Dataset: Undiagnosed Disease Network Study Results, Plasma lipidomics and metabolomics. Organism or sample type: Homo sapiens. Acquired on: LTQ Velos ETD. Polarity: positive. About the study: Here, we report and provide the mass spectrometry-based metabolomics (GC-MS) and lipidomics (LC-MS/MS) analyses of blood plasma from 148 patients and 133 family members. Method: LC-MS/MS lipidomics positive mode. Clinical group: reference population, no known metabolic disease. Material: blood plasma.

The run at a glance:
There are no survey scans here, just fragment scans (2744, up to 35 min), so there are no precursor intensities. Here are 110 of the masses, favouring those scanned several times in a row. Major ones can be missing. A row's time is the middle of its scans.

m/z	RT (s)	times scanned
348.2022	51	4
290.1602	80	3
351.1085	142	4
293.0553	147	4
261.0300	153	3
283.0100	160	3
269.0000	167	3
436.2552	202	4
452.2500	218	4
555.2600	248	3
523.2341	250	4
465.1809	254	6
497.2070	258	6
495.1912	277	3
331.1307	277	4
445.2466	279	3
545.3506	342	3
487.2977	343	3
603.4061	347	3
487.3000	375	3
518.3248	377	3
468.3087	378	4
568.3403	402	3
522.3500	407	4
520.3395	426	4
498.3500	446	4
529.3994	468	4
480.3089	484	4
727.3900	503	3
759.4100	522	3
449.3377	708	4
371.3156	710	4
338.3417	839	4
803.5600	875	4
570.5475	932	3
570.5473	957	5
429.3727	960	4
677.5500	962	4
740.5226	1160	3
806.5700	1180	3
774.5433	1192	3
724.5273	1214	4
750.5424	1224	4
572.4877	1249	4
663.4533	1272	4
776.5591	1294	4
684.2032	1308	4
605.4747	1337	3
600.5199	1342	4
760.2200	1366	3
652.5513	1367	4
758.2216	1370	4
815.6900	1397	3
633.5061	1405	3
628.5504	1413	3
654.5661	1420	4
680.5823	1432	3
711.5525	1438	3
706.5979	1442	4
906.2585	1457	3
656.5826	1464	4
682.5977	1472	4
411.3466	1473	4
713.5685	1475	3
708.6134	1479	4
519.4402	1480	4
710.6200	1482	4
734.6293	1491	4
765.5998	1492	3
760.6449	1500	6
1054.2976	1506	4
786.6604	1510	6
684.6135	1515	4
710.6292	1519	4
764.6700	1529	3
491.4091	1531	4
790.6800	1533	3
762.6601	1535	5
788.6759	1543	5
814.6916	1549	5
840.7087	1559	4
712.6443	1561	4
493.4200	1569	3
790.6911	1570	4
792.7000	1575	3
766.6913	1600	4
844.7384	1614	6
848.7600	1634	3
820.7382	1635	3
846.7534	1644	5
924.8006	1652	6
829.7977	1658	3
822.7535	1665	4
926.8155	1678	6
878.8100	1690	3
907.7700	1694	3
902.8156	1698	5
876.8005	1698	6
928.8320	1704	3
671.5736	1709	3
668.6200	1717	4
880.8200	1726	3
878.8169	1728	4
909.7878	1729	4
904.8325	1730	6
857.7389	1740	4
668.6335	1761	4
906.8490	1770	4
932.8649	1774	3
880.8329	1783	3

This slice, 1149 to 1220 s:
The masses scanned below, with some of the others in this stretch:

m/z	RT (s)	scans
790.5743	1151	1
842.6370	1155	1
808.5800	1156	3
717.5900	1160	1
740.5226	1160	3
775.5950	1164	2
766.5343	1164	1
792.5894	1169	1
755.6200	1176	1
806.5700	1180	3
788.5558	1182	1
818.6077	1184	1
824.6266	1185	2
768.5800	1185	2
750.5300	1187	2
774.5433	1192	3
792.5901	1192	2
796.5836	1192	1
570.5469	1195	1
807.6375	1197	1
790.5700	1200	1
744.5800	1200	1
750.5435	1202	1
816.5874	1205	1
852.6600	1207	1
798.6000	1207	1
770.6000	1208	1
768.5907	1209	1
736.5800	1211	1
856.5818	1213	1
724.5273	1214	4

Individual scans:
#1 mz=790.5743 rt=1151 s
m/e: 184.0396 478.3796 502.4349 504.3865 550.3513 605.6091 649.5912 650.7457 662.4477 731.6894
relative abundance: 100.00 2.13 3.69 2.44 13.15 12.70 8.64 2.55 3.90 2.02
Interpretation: Probably PC O-38:7, C46H80NO7P, as [M+H]+. This scan alone may not settle the call. Estimated probability 0.76.
Annotated peaks: 649.5912 C45H77O2+ | 184.0396 C11H6NO2+

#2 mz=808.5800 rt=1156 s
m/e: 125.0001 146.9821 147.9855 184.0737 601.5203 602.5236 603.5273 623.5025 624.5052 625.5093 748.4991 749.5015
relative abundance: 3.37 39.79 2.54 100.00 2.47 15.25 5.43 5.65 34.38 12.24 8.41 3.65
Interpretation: Tentatively the lipid PC 38:5 (C46H82NO8P, [M+H]+). Estimated probability 0.56.
Annotated peaks: 184.0737 C5H15NO4P+

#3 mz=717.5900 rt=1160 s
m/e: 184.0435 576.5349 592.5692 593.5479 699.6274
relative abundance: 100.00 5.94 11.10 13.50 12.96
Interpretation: Probably SM 35:1;O2, C40H81N2O6P, as [M+H]+. This scan alone may not settle the call. Estimated probability 0.79.
Annotated peaks: 592.5692 C38H74NO3+ | 576.5349 C37H70NO3+

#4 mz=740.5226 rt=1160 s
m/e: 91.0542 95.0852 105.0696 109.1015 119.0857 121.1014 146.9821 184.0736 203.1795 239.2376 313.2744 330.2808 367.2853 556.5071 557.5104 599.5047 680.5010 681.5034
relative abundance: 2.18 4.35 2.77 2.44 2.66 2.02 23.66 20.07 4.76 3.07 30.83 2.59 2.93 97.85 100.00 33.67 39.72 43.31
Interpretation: Composition C41H75NO8P+; not identified further. Estimated probability 1.00.
Annotated peaks: 680.5010 C39H71NO6P+ (loss of C2H4O2) | 599.5047 C39H67O4+ | 313.2744 C19H37O3+ | 203.1795 C15H23+ | 184.0736 C5H15NO4P+ | 95.0852 C7H11+

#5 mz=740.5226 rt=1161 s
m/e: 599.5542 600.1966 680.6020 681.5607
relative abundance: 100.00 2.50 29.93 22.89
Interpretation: Composition C41H75NO8P+; not identified further. Estimated probability 0.92.

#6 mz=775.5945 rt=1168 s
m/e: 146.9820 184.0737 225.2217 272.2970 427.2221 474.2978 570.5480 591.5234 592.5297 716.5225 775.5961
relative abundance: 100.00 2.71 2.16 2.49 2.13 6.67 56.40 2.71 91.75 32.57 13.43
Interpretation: Tentative composition C42H84N2O8P+. This scan alone may not settle the call. Estimated probability 0.75.
Annotated peaks: 775.5961 precursor | 716.5225 C39H75NO8P+ (loss of C3H9N) | 592.5297 C37H70NO4+ | 570.5480 C35H72NO4+ | 474.2978 C24H45NO6P+

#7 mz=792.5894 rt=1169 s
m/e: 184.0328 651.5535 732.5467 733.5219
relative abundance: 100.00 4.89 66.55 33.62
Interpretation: Tentative composition C46H83NO7P+.

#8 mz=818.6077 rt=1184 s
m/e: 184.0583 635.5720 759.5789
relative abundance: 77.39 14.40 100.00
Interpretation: Composition C48H85NO7P+; not identified further. This scan alone may not settle the call. Much of the strong signal is not assigned to this ion.

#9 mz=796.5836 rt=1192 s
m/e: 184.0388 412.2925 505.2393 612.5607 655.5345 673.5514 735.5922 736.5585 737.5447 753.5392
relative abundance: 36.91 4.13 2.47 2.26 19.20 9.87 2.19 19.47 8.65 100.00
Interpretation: Tentative composition C45H83NO8P+. This scan alone may not settle the call.

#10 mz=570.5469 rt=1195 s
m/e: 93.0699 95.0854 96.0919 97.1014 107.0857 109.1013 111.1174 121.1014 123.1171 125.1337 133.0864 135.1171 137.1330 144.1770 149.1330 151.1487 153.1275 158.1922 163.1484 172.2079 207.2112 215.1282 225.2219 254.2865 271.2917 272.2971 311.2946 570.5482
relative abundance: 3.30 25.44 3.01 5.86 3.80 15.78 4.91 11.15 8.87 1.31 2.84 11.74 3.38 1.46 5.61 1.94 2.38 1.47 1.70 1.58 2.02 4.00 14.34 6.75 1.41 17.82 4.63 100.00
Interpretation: Low-mass fragments fit 163.1484 C12H19+, 153.1275 C10H17O+, 151.1487 C11H19+, 149.1330 C11H17+, 137.1330 C10H17+, 135.1171 C10H15+, 133.0864 C6H13O3+, 123.1171 C9H15+, 121.1014 C9H13+, 111.1174 C8H15+, 109.1013 C8H13+, 107.0857 C8H11+, 97.1014 C7H13+, 95.0854 C7H11+, 93.0699 C7H9+.

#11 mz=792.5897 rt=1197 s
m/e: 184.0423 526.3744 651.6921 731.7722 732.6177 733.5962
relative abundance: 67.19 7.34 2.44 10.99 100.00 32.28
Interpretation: Tentative composition C46H83NO7P+. This scan alone may not settle the call.

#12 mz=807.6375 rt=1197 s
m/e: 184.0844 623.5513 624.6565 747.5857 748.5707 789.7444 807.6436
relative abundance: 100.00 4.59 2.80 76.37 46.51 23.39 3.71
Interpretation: Tentative composition C47H88N2O6P+. This scan alone may not settle the call.

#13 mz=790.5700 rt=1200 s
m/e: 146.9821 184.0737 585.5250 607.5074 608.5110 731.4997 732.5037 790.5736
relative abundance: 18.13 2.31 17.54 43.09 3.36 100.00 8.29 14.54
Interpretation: Likely formula C44H82NO7P ([M+Na]+, ion C44H82NNaO7P+). Estimated probability 0.74.
Annotated peaks: 790.5736 precursor | 731.4997 C41H73NaO7P+ (loss of C3H9N) | 146.9821 C2H5NaO4P+

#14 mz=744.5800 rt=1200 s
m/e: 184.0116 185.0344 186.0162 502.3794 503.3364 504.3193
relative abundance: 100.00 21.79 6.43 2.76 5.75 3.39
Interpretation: Tentative composition C42H81NO7P+. The selected precursor is its M+2 isotope peak.

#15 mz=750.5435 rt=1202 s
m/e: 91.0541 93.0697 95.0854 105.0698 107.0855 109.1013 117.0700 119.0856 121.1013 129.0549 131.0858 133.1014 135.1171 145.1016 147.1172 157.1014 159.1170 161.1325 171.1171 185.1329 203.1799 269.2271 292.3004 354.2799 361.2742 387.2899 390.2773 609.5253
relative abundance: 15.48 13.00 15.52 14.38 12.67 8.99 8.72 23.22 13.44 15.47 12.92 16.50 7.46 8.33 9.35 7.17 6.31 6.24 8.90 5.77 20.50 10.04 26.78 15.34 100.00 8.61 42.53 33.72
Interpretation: Likely formula C43H76NO7P ([M+H]+, ion C43H77NO7P+). Estimated probability 0.99.
Annotated peaks: 609.5253 C41H69O3+ | 390.2773 C20H41NO4P+ | 387.2899 C25H39O3+ | 361.2742 C23H37O3+ | 354.2799 C24H36NO+ | 292.3004 C20H38N+ | 269.2271 C20H29+ | 203.1799 C15H23+ | 185.1329 C14H17+ | 171.1171 C13H15+ | 161.1325 C12H17+ | 159.1170 C12H15+ | 157.1014 C12H13+ | 147.1172 C11H15+ | 145.1016 C11H13+ | 135.1171 C10H15+ | 133.1014 C10H13+ | 131.0858 C10H11+ | 129.0549 C6H9O3+ | 121.1013 C9H13+ | 119.0856 C9H11+ | 117.0700 C9H9+ | 109.1013 C8H13+ | 107.0855 C8H11+ | 105.0698 C8H9+ | 95.0854 C7H11+ | 93.0697 C7H9+ | 91.0541 C7H7+

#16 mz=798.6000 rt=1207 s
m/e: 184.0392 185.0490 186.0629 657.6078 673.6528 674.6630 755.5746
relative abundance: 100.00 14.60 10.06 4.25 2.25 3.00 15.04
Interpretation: Tentative composition C45H85NO8P+.
Annotated peaks: 184.0392 C11H6NO2+

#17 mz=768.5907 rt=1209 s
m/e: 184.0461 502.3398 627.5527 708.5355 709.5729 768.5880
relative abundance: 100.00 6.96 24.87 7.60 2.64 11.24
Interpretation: Tentative composition C44H83NO7P+. This scan alone may not settle the call.

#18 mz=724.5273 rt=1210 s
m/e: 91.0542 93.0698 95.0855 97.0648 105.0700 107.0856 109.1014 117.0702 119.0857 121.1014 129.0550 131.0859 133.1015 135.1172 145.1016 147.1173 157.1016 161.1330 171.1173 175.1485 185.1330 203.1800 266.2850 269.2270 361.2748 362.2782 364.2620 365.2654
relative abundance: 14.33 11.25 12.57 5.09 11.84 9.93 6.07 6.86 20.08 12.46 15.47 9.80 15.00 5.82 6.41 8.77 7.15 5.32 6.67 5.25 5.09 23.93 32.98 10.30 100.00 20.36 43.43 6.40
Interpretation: Composition C41H75NO7P+; not identified further. Estimated probability 1.00.
Annotated peaks: 361.2748 C23H37O3+ | 269.2270 C20H29+ | 266.2850 C18H36N+ | 203.1800 C15H23+ | 185.1330 C14H17+ | 175.1485 C13H19+ | 171.1173 C13H15+ | 161.1330 C12H17+ | 157.1016 C12H13+ | 147.1173 C11H15+ | 145.1016 C11H13+ | 135.1172 C10H15+ | 133.1015 C10H13+ | 131.0859 C10H11+ | 129.0550 C6H9O3+ | 121.1014 C9H13+ | 119.0857 C9H11+ | 117.0702 C9H9+ | 109.1014 C8H13+ | 107.0856 C8H11+ | 105.0700 C8H9+ | 97.0648 C6H9O+ | 95.0855 C7H11+ | 93.0698 C7H9+ | 91.0542 C7H7+

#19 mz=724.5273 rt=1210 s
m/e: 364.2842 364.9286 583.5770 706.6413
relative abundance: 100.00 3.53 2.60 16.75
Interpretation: Tentative composition C41H75NO7P+. This scan alone may not settle the call. Estimated probability 0.74.
Annotated peaks: 364.2842 C22H38NO3+

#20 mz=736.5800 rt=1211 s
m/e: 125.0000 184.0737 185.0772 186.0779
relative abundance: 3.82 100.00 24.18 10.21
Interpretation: Tentatively the lipid PC O-32:0;O (C40H82NO8P, [M+H]+). Estimated probability 0.83.
Annotated peaks: 184.0737 C5H15NO4P+

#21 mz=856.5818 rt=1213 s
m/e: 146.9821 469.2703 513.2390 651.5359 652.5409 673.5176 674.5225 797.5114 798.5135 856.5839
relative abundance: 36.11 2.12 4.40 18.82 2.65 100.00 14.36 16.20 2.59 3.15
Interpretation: Tentatively the lipid PC 40:6 (C48H84NO8P, [M+Na]+). Estimated probability 0.61.
Annotated peaks: 856.5839 precursor | 797.5114 C45H75NaO8P+ (loss of C3H9N) | 513.2390 C27H39NaO6P+ | 146.9821 C2H5NaO4P+

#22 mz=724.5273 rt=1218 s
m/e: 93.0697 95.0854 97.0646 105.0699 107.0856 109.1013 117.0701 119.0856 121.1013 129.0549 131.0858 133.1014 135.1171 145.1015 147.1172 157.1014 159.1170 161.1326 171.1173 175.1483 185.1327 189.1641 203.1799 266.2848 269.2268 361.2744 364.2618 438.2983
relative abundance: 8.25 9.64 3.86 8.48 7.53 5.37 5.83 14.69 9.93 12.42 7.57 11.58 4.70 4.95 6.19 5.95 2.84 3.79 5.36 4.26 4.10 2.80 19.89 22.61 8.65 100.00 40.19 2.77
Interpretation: Composition C41H75NO7P+; not identified further. Estimated probability 1.00.
Annotated peaks: 364.2618 C18H39NO4P+ | 361.2744 C23H37O3+ | 269.2268 C20H29+ | 266.2848 C18H36N+ | 203.1799 C15H23+ | 185.1327 C14H17+ | 175.1483 C13H19+ | 171.1173 C13H15+ | 157.1014 C12H13+ | 147.1172 C11H15+ | 145.1015 C11H13+ | 135.1171 C10H15+ | 133.1014 C10H13+ | 131.0858 C10H11+ | 129.0549 C6H9O3+ | 121.1013 C9H13+ | 119.0856 C9H11+ | 117.0701 C9H9+ | 109.1013 C8H13+ | 107.0856 C8H11+ | 105.0699 C8H9+ | 95.0854 C7H11+ | 93.0697 C7H9+

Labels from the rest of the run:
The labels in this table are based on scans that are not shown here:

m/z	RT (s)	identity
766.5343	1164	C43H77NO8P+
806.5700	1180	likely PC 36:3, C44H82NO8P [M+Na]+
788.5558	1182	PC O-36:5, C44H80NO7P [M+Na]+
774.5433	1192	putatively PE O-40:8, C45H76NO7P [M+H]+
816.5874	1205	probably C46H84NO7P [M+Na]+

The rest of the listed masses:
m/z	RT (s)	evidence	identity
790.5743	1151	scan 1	likely PC O-38:7, C46H80NO7P [M+H]+
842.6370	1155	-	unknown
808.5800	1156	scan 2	tentatively PC 38:5, C46H82NO8P [M+H]+
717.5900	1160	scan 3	likely SM 35:1;O2, C40H81N2O6P [M+H]+
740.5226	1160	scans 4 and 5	C41H75NO8P+
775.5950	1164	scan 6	tentatively C42H84N2O8P+
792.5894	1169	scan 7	tentatively C46H83NO7P+
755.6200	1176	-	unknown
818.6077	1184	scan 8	probably C48H85NO7P+ (the spectrum may be mixed)
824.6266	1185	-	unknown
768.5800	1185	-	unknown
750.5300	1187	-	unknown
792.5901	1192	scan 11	tentatively C46H83NO7P+
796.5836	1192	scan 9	tentatively C45H83NO8P+
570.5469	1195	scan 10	unknown
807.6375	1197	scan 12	tentatively C47H88N2O6P+
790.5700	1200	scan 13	probably C44H82NO7P [M+Na]+
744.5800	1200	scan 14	perhaps an isotope peak of C42H81NO7P+
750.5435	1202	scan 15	probably C43H76NO7P [M+H]+
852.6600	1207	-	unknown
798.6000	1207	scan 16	tentatively C45H85NO8P+
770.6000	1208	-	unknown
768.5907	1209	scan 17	tentatively C44H83NO7P+
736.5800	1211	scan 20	tentatively PC O-32:0;O, C40H82NO8P [M+H]+
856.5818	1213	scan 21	tentatively PC 40:6, C48H84NO8P [M+Na]+
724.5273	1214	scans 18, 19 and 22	C41H75NO7P+